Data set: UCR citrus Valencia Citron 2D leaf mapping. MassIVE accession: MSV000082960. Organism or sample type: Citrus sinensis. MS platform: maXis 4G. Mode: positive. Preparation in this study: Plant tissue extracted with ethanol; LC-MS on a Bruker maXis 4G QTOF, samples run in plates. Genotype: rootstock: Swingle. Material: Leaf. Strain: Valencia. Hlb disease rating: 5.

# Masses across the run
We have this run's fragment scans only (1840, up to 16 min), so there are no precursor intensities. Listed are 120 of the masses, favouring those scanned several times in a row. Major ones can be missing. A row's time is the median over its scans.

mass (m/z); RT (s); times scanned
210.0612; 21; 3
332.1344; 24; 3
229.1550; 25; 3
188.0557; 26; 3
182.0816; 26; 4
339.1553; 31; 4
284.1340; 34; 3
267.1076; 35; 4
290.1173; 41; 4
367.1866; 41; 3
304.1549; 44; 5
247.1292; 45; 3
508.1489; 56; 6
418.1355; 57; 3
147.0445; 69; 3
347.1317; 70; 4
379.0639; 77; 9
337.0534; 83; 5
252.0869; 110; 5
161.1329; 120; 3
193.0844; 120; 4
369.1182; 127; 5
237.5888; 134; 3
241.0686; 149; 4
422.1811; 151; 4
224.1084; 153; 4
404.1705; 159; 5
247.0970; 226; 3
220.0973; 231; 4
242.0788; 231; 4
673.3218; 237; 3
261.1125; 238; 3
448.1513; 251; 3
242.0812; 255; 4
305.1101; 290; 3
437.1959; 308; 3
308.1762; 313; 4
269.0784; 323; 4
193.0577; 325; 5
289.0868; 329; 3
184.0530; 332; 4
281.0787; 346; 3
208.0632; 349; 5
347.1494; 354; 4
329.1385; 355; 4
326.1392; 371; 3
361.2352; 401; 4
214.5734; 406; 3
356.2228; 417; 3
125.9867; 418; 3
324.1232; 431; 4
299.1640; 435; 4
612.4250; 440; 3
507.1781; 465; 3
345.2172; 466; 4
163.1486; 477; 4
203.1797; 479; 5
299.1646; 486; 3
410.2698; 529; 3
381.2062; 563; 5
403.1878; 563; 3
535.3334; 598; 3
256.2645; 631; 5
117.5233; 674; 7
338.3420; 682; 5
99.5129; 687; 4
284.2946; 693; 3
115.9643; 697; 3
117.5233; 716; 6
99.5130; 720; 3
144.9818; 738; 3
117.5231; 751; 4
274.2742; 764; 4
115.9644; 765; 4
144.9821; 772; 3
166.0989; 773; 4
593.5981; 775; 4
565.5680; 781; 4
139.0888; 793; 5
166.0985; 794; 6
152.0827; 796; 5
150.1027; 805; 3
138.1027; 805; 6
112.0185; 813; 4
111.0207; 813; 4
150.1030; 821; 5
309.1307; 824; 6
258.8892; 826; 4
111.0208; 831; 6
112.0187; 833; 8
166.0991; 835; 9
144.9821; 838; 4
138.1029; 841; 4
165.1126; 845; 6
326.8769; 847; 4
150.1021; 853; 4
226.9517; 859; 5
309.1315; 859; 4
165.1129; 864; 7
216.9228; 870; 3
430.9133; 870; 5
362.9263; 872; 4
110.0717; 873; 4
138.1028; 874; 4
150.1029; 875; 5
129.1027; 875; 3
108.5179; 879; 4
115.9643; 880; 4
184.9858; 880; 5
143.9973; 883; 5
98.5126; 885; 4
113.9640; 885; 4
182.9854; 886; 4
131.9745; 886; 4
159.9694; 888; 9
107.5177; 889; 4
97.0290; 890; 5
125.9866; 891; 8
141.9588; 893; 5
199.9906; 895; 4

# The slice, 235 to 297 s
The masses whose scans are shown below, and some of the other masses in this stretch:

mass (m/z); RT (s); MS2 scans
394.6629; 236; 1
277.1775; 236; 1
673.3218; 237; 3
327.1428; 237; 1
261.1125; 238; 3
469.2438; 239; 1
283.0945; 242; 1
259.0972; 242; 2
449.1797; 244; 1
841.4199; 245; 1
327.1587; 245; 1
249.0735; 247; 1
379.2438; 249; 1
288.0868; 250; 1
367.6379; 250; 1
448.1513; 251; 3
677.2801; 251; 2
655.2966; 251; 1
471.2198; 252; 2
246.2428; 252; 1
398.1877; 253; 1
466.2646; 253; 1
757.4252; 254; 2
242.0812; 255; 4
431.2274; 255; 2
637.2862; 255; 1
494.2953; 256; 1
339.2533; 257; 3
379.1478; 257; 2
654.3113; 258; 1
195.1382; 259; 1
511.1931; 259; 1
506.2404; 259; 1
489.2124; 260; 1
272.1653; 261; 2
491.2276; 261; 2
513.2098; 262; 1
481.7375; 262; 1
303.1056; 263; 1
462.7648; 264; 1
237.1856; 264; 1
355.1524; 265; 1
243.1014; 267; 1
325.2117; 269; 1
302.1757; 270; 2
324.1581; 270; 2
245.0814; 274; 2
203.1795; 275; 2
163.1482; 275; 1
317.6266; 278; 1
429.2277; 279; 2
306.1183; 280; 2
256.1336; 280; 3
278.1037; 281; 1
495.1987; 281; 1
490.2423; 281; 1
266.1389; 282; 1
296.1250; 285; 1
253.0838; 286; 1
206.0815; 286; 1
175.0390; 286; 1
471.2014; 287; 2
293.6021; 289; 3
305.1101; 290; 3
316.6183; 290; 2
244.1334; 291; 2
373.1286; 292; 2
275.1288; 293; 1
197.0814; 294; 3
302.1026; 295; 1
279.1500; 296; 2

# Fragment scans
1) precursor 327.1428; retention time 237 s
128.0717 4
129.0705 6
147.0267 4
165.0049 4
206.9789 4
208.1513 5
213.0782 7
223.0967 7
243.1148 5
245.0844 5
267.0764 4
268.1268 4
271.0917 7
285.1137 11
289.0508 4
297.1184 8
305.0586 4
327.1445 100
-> Fragments with one fitting formula: 129.0705 C10H9+.

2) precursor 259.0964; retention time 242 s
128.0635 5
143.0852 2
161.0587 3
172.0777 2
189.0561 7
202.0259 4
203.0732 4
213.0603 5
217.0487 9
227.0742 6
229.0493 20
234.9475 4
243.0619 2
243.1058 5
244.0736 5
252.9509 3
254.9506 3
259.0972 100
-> The ion is C15H15O4+.

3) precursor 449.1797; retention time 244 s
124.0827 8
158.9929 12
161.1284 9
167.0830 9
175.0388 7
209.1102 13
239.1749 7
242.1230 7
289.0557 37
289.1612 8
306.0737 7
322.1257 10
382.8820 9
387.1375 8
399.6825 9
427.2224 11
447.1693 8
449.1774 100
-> Fragments with one fitting formula: 161.1284 C7H17N2O2+.

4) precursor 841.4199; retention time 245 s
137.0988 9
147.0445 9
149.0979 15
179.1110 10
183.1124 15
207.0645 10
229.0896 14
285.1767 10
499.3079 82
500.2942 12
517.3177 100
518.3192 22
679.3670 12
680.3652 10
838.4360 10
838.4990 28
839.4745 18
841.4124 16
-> Ion formula probably C40H66NaO17+.
Peaks:
m/z 147.0445 C9H7O2+
m/z 207.0645 C11H11O4+
m/z 499.3079 C30H43O6+
m/z 517.3177 C30H45O7+
m/z 679.3670 C34H56NaO12+ (C6H10O5 lost)
m/z 841.4124 C40H66NaO17+ precursor

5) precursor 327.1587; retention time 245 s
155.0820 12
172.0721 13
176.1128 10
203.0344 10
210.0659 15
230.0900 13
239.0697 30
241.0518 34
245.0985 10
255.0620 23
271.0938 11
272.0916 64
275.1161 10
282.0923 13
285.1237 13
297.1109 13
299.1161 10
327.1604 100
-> The ion is C20H23O4+. This scan alone may not settle the call.

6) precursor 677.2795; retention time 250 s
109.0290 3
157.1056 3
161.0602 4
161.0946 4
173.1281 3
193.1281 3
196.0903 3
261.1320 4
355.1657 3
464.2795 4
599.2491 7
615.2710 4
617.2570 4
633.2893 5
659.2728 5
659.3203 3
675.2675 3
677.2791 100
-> Ion formula probably C32H46NaO14+. Another ion of the same compound would help confirm this.

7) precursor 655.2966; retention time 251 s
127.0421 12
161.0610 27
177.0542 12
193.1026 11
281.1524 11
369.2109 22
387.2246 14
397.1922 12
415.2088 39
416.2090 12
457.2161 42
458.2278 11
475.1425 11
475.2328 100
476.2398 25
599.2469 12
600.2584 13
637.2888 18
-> Ion formula probably C32H47O14+. This scan alone may not settle the call.

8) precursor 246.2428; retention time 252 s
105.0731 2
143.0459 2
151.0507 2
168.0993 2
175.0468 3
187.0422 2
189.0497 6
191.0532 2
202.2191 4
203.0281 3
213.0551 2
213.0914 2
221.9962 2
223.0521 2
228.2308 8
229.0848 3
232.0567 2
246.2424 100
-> Ion formula probably C14H32NO2+. This scan alone may not settle the call.

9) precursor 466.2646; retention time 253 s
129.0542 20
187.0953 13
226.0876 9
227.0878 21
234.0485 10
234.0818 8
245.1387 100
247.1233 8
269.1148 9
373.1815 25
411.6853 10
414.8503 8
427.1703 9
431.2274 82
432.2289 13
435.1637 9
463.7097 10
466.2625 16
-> Ion formula probably C21H40NO10+. Another ion of the same compound would help confirm this.
Peaks:
m/z 129.0542 C6H9O3+
m/z 245.1387 C12H21O5+
m/z 431.2274 C21H35O9+ (H2O + NH3 lost)
m/z 466.2625 C21H40NO10+ precursor

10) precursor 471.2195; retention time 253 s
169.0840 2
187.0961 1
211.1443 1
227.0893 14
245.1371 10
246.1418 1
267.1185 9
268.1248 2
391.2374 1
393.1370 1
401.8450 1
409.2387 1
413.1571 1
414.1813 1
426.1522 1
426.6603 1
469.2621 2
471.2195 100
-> C21H36NaO10+; most likely C21H36O10 as [M+Na]+. No structure assigned. This scan alone may not settle the call.
Peaks:
m/z 169.0840 C7H14NaO3+
m/z 187.0961 C9H15O4+
m/z 227.0893 C9H16NaO5+
m/z 245.1371 C10H22NaO5+
m/z 471.2195 C21H36NaO10+ precursor

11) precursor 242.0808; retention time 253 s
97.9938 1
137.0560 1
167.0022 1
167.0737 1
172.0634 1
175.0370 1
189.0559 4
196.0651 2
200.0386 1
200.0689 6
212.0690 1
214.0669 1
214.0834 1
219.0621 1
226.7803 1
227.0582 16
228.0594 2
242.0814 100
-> The ion is C14H12NO3+. This scan alone may not settle the call.
Peaks:
m/z 227.0582 C13H9NO3+•
m/z 242.0814 C14H12NO3+ precursor

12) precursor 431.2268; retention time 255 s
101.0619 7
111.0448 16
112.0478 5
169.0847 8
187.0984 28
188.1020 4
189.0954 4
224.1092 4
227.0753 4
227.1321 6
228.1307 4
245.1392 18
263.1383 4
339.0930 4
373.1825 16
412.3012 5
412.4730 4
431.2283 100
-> Ion formula probably C21H35O9+. This scan alone may not settle the call.

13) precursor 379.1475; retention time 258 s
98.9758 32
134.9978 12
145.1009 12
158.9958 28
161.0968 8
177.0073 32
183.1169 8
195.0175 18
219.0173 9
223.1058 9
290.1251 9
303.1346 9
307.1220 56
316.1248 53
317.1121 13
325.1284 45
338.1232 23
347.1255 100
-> Fragments with one fitting formula: 145.1009 C11H13+.

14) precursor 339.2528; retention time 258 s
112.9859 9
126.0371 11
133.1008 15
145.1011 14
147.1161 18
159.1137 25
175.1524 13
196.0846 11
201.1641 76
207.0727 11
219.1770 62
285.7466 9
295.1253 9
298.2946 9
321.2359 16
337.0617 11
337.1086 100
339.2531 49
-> Ion formula probably C20H35O4+. Much of the strong signal is not assigned to this ion.

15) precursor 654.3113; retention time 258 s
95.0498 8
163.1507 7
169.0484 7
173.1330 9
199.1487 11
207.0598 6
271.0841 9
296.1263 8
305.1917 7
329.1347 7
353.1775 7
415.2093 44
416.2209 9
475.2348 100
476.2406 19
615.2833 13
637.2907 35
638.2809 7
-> Ion formula probably C32H48NO13+. Another ion of the same compound would help confirm this.
Peaks:
m/z 95.0498 C6H7O+
m/z 173.1330 C13H17+
m/z 199.1487 C15H19+
m/z 475.2348 C26H35O8+ (C6H13NO5 lost)
m/z 638.2809 C31H44NO13+ (CH4 lost)

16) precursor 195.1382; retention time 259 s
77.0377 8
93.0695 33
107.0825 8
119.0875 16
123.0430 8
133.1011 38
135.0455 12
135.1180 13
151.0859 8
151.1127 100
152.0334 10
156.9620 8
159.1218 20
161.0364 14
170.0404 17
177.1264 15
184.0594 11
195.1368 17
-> C12H19O2+; most likely C12H18O2 as [M+H]+. No structure assigned.
Peaks:
m/z 93.0695 C7H9+ (C5H10O2 lost)
m/z 133.1011 C10H13+ (C2H6O2 lost)
m/z 151.1127 C10H15O+ (C2H4O lost)
m/z 195.1368 C12H19O2+ precursor
Ranked candidates:
C=C(C)C1CC=C(C)C(OC(C)=O)C1 as [M+H]+: 38%
6-methyl-6-prop-2-enyl-1,4-dioxaspiro[4.5]dec-7-ene, C=CCC1(C)C=CCCC12OCCO2 as [M+H]+: 11%
CC1(C)C2CCC3(OCCO3)C1C(O)C2 as [M+H-H2O]+: 8%
8-but-3-enyl-1,4-dioxaspiro[4.5]dec-7-ene, C=CCCC1=CCC2(CC1)OCCO2 as [M+H]+: 3%
other: 40%

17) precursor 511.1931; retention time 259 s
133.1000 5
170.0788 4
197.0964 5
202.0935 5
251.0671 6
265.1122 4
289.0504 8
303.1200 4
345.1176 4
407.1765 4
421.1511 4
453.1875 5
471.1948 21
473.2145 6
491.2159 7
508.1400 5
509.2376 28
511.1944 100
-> Ion formula probably C26H32NaO9+. This scan alone may not settle the call.

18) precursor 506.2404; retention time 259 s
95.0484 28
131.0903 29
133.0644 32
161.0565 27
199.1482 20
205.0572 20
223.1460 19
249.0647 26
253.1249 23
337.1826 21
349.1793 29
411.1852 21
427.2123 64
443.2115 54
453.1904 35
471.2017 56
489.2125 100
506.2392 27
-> Ion formula probably C26H36NO9+. This scan alone may not settle the call.

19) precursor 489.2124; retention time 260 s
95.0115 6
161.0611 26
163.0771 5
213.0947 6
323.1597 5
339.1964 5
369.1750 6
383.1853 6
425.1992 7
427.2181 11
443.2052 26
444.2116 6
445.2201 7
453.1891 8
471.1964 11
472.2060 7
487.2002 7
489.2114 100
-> The ion is C26H33O9+.

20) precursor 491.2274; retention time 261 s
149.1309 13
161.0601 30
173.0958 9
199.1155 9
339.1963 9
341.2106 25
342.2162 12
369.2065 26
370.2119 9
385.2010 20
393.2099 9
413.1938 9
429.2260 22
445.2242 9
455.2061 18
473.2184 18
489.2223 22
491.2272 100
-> Ion formula probably C26H35O9+.
Peaks:
m/z 161.0601 C10H9O2+
m/z 173.0958 C12H13O+
m/z 339.1963 C22H27O3+ (C4H8O6 lost)
m/z 341.2106 C22H29O3+ (C4H6O6 lost)
m/z 369.2065 C23H29O4+ (C3H6O5 lost)
m/z 385.2010 C23H29O5+ (C3H6O4 lost)
m/z 445.2242 C25H33O7+ (CH2O2 lost)
m/z 455.2061 C26H31O7+ (2 H2O lost)
m/z 473.2184 C26H33O8+ (H2O lost)

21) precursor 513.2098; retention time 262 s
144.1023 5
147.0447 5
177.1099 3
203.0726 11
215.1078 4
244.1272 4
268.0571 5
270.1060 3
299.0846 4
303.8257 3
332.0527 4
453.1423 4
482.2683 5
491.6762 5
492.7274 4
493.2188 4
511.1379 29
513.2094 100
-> Ion formula probably C26H34NaO9+. Another ion of the same compound would help confirm this.

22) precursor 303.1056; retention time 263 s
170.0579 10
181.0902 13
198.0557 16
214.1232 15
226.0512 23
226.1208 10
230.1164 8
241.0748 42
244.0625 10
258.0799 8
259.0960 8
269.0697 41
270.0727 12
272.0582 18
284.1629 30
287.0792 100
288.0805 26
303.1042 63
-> Ion formula probably C16H16NO5+. The selected precursor is its M+1 isotope peak.

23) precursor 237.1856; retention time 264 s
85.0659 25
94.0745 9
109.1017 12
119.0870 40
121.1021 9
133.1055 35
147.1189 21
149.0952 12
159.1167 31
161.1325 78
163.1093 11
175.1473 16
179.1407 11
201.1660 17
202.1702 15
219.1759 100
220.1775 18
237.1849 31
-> The ion is C15H25O2+.

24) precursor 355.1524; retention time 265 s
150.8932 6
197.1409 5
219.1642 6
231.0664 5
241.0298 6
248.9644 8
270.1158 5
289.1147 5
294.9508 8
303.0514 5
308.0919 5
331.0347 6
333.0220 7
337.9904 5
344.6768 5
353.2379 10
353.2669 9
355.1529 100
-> Ion formula probably C19H24NaO5+. Another ion of the same compound would help confirm this.

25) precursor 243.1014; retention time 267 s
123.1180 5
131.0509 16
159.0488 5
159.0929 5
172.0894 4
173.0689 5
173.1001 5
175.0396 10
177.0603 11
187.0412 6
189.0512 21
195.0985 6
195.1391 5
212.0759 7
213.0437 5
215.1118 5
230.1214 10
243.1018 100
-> Ion formula probably C15H15O3+.

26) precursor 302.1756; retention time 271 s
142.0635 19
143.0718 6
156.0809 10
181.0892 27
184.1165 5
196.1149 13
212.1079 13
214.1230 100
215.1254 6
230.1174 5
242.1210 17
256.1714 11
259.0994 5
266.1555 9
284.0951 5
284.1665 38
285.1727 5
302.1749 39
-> C18H24NO3+; most likely C18H23NO3 as [M+H]+. No structure assigned. This scan alone may not settle the call.
Peaks:
m/z 156.0809 C11H10N+ (C7H14O3 lost)
m/z 181.0892 C13H11N+•
m/z 212.1079 C14H14NO+ (C4H10O2 lost)
m/z 214.1230 C14H16NO+ (C4H8O2 lost)
m/z 230.1174 C14H16NO2+ (C4H8O lost)
m/z 302.1749 C18H24NO3+ precursor

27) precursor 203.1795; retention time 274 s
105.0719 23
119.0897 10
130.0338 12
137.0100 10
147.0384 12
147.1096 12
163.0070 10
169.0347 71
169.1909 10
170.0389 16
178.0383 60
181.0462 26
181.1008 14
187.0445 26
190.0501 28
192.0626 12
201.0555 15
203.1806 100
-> The ion is C15H23+. This scan alone may not settle the call. Much of the strong signal is not assigned to this ion.

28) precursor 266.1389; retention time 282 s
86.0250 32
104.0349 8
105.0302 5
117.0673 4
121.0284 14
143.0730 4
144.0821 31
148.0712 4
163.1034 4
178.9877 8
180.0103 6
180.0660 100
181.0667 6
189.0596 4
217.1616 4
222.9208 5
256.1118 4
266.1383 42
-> Ion formula probably C14H20NO4+. Another ion of the same compound would help confirm this.
Peaks:
m/z 104.0349 C3H6NO3+ (C11H14O lost)
m/z 121.0284 C7H5O2+ (C7H15NO2 lost)
m/z 180.0660 C9H10NO3+ (C5H10O lost)
m/z 266.1383 C14H20NO4+ precursor

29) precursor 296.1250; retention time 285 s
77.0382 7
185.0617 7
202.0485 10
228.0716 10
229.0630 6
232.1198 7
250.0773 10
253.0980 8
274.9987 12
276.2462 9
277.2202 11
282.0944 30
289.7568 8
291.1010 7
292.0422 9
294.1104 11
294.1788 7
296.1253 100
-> Ion formula probably C16H19NNaO3+. Another ion of the same compound would help confirm this.

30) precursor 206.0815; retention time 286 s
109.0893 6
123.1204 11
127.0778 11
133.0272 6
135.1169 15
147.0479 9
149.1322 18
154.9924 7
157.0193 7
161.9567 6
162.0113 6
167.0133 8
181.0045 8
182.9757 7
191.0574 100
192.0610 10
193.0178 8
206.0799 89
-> Formula candidates: C11H12NO3+, score 0.12.

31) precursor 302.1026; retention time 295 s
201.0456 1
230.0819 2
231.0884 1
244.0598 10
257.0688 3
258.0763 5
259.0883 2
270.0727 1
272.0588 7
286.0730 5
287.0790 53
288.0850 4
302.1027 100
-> C16H16NO5+; most likely C16H15NO5 as [M+H]+. No structure assigned. Likely class: Quinolines and derivatives.
Peaks:
m/z 230.0819 C13H12NO3+ (C3H4O2 lost)
m/z 244.0598 C13H10NO4+ (C3H6O lost)
m/z 258.0763 C14H12NO4+ (C2H4O lost)
m/z 287.0790 C15H13NO5+•
m/z 302.1027 C16H16NO5+ precursor
Ranked candidates for C16H15NO5 [M+H]+:
Citpressine I, COc1cc(O)c2c(=O)c3ccc(O)c(OC)c3n(C)c2c1: 32%
grandisine I, COc1cc(O)c2c(=O)c3ccc(OC)c(O)c3n(C)c2c1: 9%
other: 59%

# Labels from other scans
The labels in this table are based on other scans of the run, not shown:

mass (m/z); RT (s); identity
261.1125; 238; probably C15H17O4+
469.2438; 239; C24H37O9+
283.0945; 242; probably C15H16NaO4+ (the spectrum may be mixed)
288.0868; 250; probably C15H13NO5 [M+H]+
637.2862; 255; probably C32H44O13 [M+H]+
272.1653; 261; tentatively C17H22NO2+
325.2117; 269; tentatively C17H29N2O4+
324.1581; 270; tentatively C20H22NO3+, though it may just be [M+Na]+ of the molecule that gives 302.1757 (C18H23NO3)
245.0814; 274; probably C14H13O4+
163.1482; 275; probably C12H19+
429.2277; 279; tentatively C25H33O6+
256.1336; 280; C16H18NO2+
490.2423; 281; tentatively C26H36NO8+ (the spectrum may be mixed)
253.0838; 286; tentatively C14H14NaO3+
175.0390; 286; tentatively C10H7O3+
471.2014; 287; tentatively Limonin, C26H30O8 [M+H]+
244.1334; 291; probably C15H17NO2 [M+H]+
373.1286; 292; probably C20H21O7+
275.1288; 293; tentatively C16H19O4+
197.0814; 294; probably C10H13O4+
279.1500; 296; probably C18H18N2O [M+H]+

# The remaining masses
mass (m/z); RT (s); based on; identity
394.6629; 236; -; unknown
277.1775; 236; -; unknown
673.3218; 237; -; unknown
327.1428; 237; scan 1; unknown
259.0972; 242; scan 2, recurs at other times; probably C15H15O4+ (perhaps background, or a peak's tail)
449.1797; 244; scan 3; unknown
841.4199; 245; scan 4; tentatively C40H66NaO17+
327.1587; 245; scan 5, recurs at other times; probably C20H23O4+ (perhaps background, or a peak's tail)
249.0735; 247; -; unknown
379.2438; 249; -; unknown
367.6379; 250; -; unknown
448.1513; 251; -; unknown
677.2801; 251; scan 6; tentatively C32H46NaO14+
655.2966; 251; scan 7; tentatively C32H47O14+
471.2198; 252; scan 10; probably C21H36O10 [M+Na]+
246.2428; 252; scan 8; tentatively C14H32NO2+
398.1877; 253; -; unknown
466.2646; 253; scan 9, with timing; probably [M+NH4]+ of the molecule that gives 471.2198 (C21H36O10)
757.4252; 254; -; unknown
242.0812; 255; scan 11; probably C14H12NO3+
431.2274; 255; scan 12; tentatively C21H35O9+
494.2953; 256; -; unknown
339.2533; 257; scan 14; tentatively C20H35O4+ (the spectrum may be mixed)
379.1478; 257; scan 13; unknown
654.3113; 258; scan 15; tentatively C32H48NO13+
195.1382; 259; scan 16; probably C12H18O2 [M+H]+
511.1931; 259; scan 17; tentatively C26H32NaO9+
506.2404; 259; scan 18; tentatively C26H36NO9+
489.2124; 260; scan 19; probably C26H33O9+
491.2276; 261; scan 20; tentatively C26H35O9+
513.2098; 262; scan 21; tentatively C26H34NaO9+
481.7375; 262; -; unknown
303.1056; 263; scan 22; perhaps an isotope peak of C16H16NO5+
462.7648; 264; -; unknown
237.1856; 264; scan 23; probably C15H25O2+
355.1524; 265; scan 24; tentatively C19H24NaO5+
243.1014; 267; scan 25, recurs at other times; tentatively C15H15O3+ (perhaps background, or a peak's tail)
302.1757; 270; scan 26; probably C18H23NO3 [M+H]+
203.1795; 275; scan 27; probably C15H23+ (the spectrum may be mixed)
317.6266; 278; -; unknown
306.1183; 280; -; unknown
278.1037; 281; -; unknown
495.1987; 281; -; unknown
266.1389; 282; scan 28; tentatively C14H20NO4+
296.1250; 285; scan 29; tentatively C16H19NNaO3+
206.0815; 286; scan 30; unknown
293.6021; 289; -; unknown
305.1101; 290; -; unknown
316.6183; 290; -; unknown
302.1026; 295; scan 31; probably C16H15NO5 [M+H]+

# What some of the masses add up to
- At 252 s, 2 masses probably come from one molecule, C21H36O10: 471.2198 [M+Na]+ and 466.2646 [M+NH4]+.